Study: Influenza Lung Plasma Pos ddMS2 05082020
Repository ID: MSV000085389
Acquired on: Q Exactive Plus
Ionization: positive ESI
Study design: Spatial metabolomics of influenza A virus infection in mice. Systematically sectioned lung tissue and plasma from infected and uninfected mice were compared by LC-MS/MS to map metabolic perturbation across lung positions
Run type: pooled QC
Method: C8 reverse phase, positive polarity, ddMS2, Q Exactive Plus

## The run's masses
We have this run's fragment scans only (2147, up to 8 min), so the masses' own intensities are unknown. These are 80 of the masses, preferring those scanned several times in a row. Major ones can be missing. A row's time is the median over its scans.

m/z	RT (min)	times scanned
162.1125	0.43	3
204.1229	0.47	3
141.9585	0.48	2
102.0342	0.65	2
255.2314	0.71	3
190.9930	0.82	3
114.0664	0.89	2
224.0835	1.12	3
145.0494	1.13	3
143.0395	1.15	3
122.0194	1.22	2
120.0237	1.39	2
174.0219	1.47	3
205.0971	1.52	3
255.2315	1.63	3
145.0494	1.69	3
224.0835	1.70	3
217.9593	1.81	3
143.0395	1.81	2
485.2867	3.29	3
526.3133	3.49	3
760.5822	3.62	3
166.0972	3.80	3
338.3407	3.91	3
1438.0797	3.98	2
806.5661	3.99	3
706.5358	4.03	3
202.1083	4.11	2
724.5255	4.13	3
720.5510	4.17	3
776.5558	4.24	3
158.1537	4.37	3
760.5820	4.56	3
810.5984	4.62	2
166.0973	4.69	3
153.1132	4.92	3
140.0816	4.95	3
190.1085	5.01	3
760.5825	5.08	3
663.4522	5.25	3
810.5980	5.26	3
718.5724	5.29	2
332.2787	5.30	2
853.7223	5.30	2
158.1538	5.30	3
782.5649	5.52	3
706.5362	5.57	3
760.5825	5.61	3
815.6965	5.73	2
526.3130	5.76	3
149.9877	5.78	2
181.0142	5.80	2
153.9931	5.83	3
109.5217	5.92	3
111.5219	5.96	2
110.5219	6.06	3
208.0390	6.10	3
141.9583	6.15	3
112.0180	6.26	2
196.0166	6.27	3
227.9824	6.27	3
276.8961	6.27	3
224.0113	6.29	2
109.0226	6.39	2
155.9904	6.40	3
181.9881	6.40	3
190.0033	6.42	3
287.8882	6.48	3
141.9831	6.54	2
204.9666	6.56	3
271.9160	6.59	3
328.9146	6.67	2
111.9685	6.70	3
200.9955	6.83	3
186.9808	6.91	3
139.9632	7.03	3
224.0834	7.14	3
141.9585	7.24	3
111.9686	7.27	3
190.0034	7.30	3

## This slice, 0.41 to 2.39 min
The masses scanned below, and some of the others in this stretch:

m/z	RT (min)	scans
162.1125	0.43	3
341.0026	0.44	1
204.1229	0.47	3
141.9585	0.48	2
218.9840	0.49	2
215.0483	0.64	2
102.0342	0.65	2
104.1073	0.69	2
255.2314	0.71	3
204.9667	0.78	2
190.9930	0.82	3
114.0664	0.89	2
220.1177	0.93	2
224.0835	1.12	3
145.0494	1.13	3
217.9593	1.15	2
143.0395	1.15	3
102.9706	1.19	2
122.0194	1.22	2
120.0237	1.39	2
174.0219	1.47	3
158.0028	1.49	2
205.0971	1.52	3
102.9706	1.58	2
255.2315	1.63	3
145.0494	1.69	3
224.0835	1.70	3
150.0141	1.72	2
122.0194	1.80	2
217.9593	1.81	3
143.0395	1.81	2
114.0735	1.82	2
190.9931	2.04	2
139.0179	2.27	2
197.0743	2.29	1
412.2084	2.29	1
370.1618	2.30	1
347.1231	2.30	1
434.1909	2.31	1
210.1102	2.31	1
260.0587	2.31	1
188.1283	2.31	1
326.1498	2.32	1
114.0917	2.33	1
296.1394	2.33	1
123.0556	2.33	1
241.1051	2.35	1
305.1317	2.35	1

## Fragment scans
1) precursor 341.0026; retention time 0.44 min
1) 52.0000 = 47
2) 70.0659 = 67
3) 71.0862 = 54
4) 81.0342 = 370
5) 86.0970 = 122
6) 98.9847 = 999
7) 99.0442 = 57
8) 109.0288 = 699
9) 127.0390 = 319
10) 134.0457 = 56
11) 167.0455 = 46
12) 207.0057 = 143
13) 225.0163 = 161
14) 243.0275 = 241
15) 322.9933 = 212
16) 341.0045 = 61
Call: C6H14O12P2, seen as [M+H]+. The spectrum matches Inositol 3,4-bisphosphate, O=P(O)(O)OC1C(O)C(O)C(O)C(O)C1OP(=O)(O)O (MSI level 2). Compound class: Organic oxygen compounds / Organooxygen compounds.
Assigned peaks:
- 341.0045: precursor
- 322.9933: C6H13O11P2+ (H2O lost)
- 243.0275: C6H12O8P+ (H3PO4 lost)
- 127.0390: C6H7O3+
- 109.0288: C6H5O2+
- 99.0442: C5H7O2+
- 98.9847: H4O4P+
- 81.0342: C5H5O+

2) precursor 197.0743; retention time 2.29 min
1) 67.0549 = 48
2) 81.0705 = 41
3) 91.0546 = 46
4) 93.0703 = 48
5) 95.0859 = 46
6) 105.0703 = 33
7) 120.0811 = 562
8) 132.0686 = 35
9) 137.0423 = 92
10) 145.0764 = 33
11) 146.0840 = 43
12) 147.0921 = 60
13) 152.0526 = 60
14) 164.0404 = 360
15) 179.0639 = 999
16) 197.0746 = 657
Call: Neutral losses: H2O to 179.0639. Candidate ion formulas, none certain: C9H13N2OS+, score 0.83. The first would be C9H12N2OS as [M+H]+. Assuming C9H13N2OS+: assigned product ions: 179.0639 C9H11N2S+, 152.0526 C8H10NS+, 147.0921 C9H11N2+, 137.0423 C8H9S+, 120.0811 C8H10N+, 95.0859 C7H11+, 93.0703 C7H9+, 91.0546 C7H7+, 81.0705 C6H9+, 67.0549 C5H7+.

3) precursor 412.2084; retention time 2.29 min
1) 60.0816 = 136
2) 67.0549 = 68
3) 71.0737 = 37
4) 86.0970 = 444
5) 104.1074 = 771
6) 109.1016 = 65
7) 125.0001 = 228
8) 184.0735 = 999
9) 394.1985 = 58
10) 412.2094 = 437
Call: A weak lead: LPC 9:1;O, C17H34NO8P, [M+H]+.
Assigned peaks:
- 412.2094: precursor
- 184.0735: C5H15NO4P+
- 125.0001: C2H6O4P+
- 109.1016: C8H13+
- 104.1074: C5H14NO+
- 86.0970: C5H12N+
- 67.0549: C5H7+
- 60.0816: C3H10N+

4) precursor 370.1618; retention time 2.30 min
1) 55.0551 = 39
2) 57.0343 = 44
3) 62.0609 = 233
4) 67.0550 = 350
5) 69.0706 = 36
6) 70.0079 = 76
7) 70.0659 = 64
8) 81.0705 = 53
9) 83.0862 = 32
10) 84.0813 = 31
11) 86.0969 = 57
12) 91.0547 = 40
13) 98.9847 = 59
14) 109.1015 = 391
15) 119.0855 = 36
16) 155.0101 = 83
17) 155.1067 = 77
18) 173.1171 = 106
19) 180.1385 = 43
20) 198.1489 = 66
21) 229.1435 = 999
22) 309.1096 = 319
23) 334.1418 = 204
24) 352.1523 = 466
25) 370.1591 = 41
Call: A weak lead: LPE 9:1;O, C14H28NO8P, [M+H]+.
Assigned peaks:
- 352.1523: C14H27NO7P+ (H2O lost)
- 334.1418: C14H25NO6P+ (2 H2O lost)
- 229.1435: C12H21O4+
- 198.1489: C11H20NO2+
- 180.1385: C11H18NO+
- 173.1171: C9H17O3+
- 155.1067: C9H15O2+
- 155.0101: C3H8O5P+
- 109.1015: C8H13+
- 98.9847: H4O4P+
- 86.0969: C5H12N+
- 81.0705: C6H9+
- 70.0659: C4H8N+
- 67.0550: C5H7+
- 62.0609: C2H8NO+
- 57.0343: C3H5O+

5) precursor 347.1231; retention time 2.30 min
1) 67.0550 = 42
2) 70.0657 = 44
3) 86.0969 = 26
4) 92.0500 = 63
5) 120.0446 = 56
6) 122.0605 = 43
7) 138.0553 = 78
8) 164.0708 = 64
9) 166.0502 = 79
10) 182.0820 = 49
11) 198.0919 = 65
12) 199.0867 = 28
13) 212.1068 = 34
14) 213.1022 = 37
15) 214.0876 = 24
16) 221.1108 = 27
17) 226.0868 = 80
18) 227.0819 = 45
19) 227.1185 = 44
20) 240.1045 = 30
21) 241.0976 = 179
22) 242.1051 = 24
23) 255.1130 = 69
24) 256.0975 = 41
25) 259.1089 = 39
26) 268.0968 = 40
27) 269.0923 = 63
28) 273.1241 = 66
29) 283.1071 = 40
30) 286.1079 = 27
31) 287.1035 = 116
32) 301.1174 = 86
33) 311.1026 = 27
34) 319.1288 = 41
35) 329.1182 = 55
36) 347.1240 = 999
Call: Ion C17H19N2O6+, likely [M+H]+ of C17H18N2O6; structure open.
Assigned peaks:
- 347.1240: precursor
- 319.1288: C16H19N2O5+ (CO lost)
- 311.1026: C17H15N2O4+ (2 H2O lost)
- 287.1035: C15H15N2O4+ (C2H4O2 lost)
- 286.1079: C16H16NO4+ (CH3NO2 lost)
- 283.1071: C13H17NO6+•
- 273.1241: C15H17N2O3+ (C2H2O3 lost)
- 269.0923: C15H13N2O3+ (C2H6O3 lost)
- 268.0968: C16H14NO3+ (CH5NO3 lost)
- 259.1089: C14H15N2O3+ (C3H4O3 lost)
- 256.0975: C15H14NO3+ (C2H5NO3 lost)
- 255.1130: C15H15N2O2+ (C2H4O4 lost)
- 242.1051: C14H14N2O2+•
- 241.0976: C14H13N2O2+
- 227.1185: C14H15N2O+
- 227.0819: C13H11N2O2+
- 226.0868: C14H12NO2+
- 214.0876: C13H12NO2+
- 213.1022: C13H13N2O+
- 199.0867: C12H11N2O+
- 198.0919: C13H12NO+
- 182.0820: C9H12NO3+
- 166.0502: C8H8NO3+
- 164.0708: C9H10NO2+
- 138.0553: C7H8NO2+
- 122.0605: C7H8NO+
- 120.0446: C7H6NO+
- 92.0500: C6H6N+
- 86.0969: C5H12N+
- 70.0657: C4H8N+
- 67.0550: C5H7+

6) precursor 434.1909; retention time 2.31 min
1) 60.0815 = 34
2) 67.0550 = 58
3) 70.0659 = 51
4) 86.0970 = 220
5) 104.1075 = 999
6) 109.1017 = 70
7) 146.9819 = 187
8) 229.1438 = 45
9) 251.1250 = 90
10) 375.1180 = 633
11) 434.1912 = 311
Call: Elutes with scan 3, and the two masses fit one molecule, C17H34NO8P, as [M+H]+ there and [M+Na]+ here. A weak lead: LPC 9:1;O, C17H34NO8P, [M+Na]+.
Assigned peaks:
- 434.1912: precursor
- 375.1180: C14H25NaO8P+ (C3H9N lost)
- 229.1438: C12H21O4+
- 146.9819: C2H5NaO4P+
- 109.1017: C8H13+
- 104.1075: C5H14NO+
- 86.0970: C5H12N+
- 70.0659: C4H8N+
- 67.0550: C5H7+

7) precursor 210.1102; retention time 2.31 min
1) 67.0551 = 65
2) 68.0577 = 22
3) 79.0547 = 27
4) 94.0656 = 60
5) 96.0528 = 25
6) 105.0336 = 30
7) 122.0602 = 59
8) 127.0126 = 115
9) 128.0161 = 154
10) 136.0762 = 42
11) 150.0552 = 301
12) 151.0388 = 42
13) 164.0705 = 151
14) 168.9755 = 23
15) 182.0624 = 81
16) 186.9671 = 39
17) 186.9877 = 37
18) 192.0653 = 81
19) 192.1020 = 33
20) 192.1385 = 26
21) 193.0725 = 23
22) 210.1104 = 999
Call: The ion is C9H17NNaO3+. Another ion of the same compound would help confirm this.

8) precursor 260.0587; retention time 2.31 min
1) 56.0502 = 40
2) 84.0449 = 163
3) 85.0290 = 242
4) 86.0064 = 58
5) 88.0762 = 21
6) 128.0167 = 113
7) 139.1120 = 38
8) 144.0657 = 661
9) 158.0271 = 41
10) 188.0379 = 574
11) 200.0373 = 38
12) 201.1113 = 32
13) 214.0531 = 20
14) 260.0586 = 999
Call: Neutral losses: C5H8O4 to 128.0167. Candidate ion formulas, none certain: C10H14NO5S+, score 0.88. The first would be C10H13NO5S as [M+H]+. Assuming C10H14NO5S+: assigned ions: 188.0379 C7H10NO3S+, 158.0271 C6H8NO2S+, 144.0657 C6H10NO3+, 128.0167 C5H6NOS+, 86.0064 C3H4NS+, 85.0290 C4H5O2+, 84.0449 C4H6NO+, 56.0502 C3H6N+.

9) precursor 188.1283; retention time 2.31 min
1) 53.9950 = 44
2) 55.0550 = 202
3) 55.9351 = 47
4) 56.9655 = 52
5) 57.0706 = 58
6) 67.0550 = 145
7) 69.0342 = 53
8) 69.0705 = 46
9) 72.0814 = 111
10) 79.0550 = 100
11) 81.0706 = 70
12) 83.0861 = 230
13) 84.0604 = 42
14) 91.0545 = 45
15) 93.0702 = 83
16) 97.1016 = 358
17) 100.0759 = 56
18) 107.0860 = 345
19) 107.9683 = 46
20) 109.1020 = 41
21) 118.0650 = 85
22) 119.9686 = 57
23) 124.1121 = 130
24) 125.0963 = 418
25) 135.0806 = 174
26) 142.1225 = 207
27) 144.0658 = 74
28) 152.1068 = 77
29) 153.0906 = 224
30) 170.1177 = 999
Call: Tentatively 9-amino-9-oxononanoic acid, NC(=O)CCCCCCCC(=O)O (C9H17NO3, [M+H]+). Class: Fatty Acyls.
Assigned peaks:
- 170.1177: C9H16NO2+ (H2O lost)
- 152.1068: C9H14NO+ (2 H2O lost)
- 144.0658: C6H10NO3+ (C3H8 lost)
- 142.1225: C8H16NO+ (CH2O2 lost)
- 135.0806: C9H11O+ (2 H2O + NH3 lost)
- 125.0963: C8H13O+ (CH5NO2 lost)
- 124.1121: C8H14N+ (CH2O2 + H2O lost)
- 118.0650: C8H8N+
- 109.1020: C8H13+ (CH5NO3 lost)
- 107.0860: C8H11+
- 100.0759: C5H10NO+ (C4H8O2 lost)
- 97.1016: C7H13+ (C2H5NO3 lost)
- 93.0702: C7H9+
- 91.0545: C7H7+
- 83.0861: C6H11+
- 81.0706: C6H9+
- 79.0550: C6H7+
- 72.0814: C4H10N+
- 69.0705: C5H9+
- 69.0342: C4H5O+
- 67.0550: C5H7+
- 57.0706: C4H9+
- 55.0550: C4H7+
Possible structures for C9H17NO3 [M+H]+ (probability):
- 9-amino-9-oxononanoic acid, NC(=O)CCCCCCCC(=O)O (0.51)
- 8-amino-7-oxononanoic acid, CC(N)C(=O)CCCCCC(=O)O (0.07)
- 8-amino-2-methyl-8-oxooctanoic acid, CC(CCCCCC(N)=O)C(=O)O (0.05)
- none of these (0.37)

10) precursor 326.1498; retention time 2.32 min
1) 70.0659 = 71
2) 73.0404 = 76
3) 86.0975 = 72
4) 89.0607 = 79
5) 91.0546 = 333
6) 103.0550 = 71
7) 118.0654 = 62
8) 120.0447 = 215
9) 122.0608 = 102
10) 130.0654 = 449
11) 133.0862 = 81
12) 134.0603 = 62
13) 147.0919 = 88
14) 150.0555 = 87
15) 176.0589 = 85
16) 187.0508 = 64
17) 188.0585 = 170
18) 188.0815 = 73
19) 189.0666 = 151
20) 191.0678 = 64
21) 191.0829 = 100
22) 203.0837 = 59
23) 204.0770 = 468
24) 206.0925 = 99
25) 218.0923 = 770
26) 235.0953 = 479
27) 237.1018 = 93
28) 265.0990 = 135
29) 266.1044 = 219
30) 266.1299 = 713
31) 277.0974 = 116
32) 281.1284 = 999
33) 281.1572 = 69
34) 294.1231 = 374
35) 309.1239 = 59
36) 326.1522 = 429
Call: Tentative composition C18H20N3O3+. A better scan would help confirm this.
Assigned peaks:
- 326.1522: precursor
- 309.1239: C18H17N2O3+ (NH3 lost)
- 281.1284: C17H17N2O2+ (CH3NO lost)
- 277.0974: C17H13N2O2+
- 266.1299: C16H16N3O+ (C2H4O2 lost)
- 265.0990: C16H13N2O2+ (C2H7NO lost)
- 235.0953: C11H13N3O3+•
- 218.0923: C11H12N3O2+
- 206.0925: C10H12N3O2+
- 204.0770: C10H10N3O2+
- 191.0829: C10H11N2O2+
- 189.0666: C10H9N2O2+
- 188.0585: C10H8N2O2+•
- 187.0508: C10H7N2O2+
- 150.0555: C8H8NO2+
- 147.0919: C9H11N2+
- 134.0603: C8H8NO+
- 130.0654: C9H8N+
- 122.0608: C7H8NO+
- 120.0447: C7H6NO+
- 118.0654: C8H8N+
- 103.0550: C8H7+
- 91.0546: C7H7+
- 86.0975: C5H12N+
- 73.0404: C2H5N2O+
- 70.0659: C4H8N+

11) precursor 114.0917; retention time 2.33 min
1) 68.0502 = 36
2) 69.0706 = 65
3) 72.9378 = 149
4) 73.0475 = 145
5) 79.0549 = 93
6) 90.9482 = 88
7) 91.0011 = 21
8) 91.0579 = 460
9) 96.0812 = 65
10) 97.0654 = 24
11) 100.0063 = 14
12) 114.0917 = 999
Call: Ion C6H12NO+, likely [M+H]+ of C6H11NO; structure open.

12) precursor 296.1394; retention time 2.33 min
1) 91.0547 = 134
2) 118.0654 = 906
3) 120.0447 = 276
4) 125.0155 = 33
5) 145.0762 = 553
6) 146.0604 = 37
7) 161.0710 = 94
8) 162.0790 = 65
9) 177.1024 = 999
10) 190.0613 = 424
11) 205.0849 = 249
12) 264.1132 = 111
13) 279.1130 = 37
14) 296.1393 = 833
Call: Candidate ion formulas, none certain: C17H18N3O2+, score 0.83. The first would be C17H17N3O2 as [M+H]+. Assuming C17H18N3O2+: assigned ions: 264.1132 C16H14N3O+, 190.0613 C9H8N3O2+, 177.1024 C10H13N2O+, 161.0710 C9H9N2O+, 145.0762 C9H9N2+, 120.0447 C7H6NO+, 118.0654 C8H8N+, 91.0547 C7H7+.

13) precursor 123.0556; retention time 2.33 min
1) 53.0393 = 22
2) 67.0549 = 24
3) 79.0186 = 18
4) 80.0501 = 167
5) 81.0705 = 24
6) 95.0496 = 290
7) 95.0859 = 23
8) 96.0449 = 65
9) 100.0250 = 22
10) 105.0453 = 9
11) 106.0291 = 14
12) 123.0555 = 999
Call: The ion is C6H7N2O+.

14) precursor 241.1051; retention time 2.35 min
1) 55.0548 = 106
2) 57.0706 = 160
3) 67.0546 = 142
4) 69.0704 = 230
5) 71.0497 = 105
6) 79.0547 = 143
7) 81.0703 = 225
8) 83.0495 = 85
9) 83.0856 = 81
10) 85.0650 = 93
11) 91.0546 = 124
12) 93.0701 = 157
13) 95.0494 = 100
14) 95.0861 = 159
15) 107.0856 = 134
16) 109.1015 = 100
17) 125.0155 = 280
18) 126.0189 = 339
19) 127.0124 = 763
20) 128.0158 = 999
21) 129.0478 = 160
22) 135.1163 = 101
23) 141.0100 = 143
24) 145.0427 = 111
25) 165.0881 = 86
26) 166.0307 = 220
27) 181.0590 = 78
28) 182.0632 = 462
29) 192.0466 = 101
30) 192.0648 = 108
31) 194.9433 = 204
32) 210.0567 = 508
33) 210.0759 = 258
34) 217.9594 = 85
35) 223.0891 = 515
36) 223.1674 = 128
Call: Small ions: 109.1015 C8H13+, 95.0861 C7H11+, 91.0546 C7H7+, 85.0650 C5H9O+, 83.0856 C6H11+, 83.0495 C5H7O+, 81.0703 C6H9+, 79.0547 C6H7+, 71.0497 C4H7O+, 69.0704 C5H9+, 67.0546 C5H7+, 57.0706 C4H9+, 55.0548 C4H7+.

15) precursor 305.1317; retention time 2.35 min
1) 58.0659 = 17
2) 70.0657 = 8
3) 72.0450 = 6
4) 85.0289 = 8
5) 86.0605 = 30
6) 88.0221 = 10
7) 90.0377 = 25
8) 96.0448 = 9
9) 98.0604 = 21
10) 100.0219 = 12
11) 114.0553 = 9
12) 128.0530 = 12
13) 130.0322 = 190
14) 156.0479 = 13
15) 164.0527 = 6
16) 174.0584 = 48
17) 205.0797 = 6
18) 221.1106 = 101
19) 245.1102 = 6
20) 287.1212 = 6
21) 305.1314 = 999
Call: Ion C16H21N2O2S+, likely [M+H]+ of C16H20N2O2S; structure open.
Assigned peaks:
- 305.1314: precursor
- 221.1106: C12H17N2S+ (C4H4O2 lost)
- 174.0584: C7H12NO2S+
- 156.0479: C7H10NOS+
- 130.0322: C5H8NOS+
- 128.0530: C6H10NS+
- 114.0553: C5H8NO2+
- 100.0219: C4H6NS+
- 98.0604: C5H8NO+
- 96.0448: C5H6NO+
- 90.0377: C3H8NS+
- 88.0221: C3H6NS+
- 86.0605: C4H8NO+
- 85.0289: C4H5O2+
- 70.0657: C4H8N+
- 58.0659: C3H8N+

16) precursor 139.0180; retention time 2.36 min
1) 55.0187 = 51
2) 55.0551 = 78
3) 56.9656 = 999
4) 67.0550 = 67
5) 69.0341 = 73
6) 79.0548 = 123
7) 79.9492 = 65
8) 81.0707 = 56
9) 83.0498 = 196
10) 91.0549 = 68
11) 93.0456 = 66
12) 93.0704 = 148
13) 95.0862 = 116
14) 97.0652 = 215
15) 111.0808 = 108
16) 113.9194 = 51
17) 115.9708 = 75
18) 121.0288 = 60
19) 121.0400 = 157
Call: Reads as calcium adduct ion (CaC4H7N2O+). A better scan would help confirm this.

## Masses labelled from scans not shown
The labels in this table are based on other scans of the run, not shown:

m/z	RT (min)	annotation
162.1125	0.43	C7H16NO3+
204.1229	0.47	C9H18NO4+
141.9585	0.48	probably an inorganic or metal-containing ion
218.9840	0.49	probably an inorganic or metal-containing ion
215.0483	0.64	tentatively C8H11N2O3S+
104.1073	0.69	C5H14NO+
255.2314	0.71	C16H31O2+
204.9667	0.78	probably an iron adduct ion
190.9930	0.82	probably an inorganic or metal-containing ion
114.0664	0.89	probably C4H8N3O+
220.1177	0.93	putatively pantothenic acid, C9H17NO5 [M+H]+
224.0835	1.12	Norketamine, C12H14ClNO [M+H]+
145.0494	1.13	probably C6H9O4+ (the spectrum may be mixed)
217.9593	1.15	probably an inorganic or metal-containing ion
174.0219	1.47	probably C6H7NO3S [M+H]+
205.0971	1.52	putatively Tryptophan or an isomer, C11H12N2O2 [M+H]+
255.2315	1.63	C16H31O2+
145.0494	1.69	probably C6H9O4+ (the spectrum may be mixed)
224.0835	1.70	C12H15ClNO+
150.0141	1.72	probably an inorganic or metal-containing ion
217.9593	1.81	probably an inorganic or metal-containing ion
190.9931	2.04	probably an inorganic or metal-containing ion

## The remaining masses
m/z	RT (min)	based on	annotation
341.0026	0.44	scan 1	putatively Inositol 3,4-bisphosphate, C6H14O12P2 [M+H]+
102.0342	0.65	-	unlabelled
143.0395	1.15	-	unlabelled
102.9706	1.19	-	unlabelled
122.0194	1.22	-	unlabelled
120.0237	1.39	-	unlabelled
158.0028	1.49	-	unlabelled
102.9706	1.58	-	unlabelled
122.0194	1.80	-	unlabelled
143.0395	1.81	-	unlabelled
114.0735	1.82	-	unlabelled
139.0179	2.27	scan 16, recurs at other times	probably a calcium adduct ion (perhaps background, or a peak's tail)
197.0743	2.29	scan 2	unlabelled
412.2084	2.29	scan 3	tentatively LPC 9:1;O, C17H34NO8P [M+H]+
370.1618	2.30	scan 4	tentatively LPE 9:1;O, C14H28NO8P [M+H]+
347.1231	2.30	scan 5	probably C17H18N2O6 [M+H]+
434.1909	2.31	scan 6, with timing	probably [M+Na]+ of the molecule that gives 412.2084 (tentatively LPC 9:1;O)
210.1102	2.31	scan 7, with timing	probably [M+Na]+ of the molecule that gives 188.1283 (tentatively 9-amino-9-oxononanoic acid)
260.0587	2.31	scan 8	unlabelled
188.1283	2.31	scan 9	tentatively 9-amino-9-oxononanoic acid, C9H17NO3 [M+H]+
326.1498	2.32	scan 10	tentatively C18H20N3O3+
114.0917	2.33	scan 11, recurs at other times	probably C6H11NO [M+H]+ (perhaps background, or a peak's tail)
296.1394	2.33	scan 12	unlabelled
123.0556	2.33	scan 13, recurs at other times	probably C6H7N2O+ (perhaps background, or a peak's tail)
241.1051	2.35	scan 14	unlabelled
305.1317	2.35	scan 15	probably C16H20N2O2S [M+H]+

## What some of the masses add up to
- At 2.29 min, 2 masses probably come from one molecule, tentatively LPC 9:1;O (C17H34NO8P): 412.2084 [M+H]+ and 434.1909 [M+Na]+.
- At 2.31 min, 2 masses probably come from one molecule, tentatively 9-amino-9-oxononanoic acid (C9H17NO3): 188.1283 [M+H]+ and 210.1102 [M+Na]+.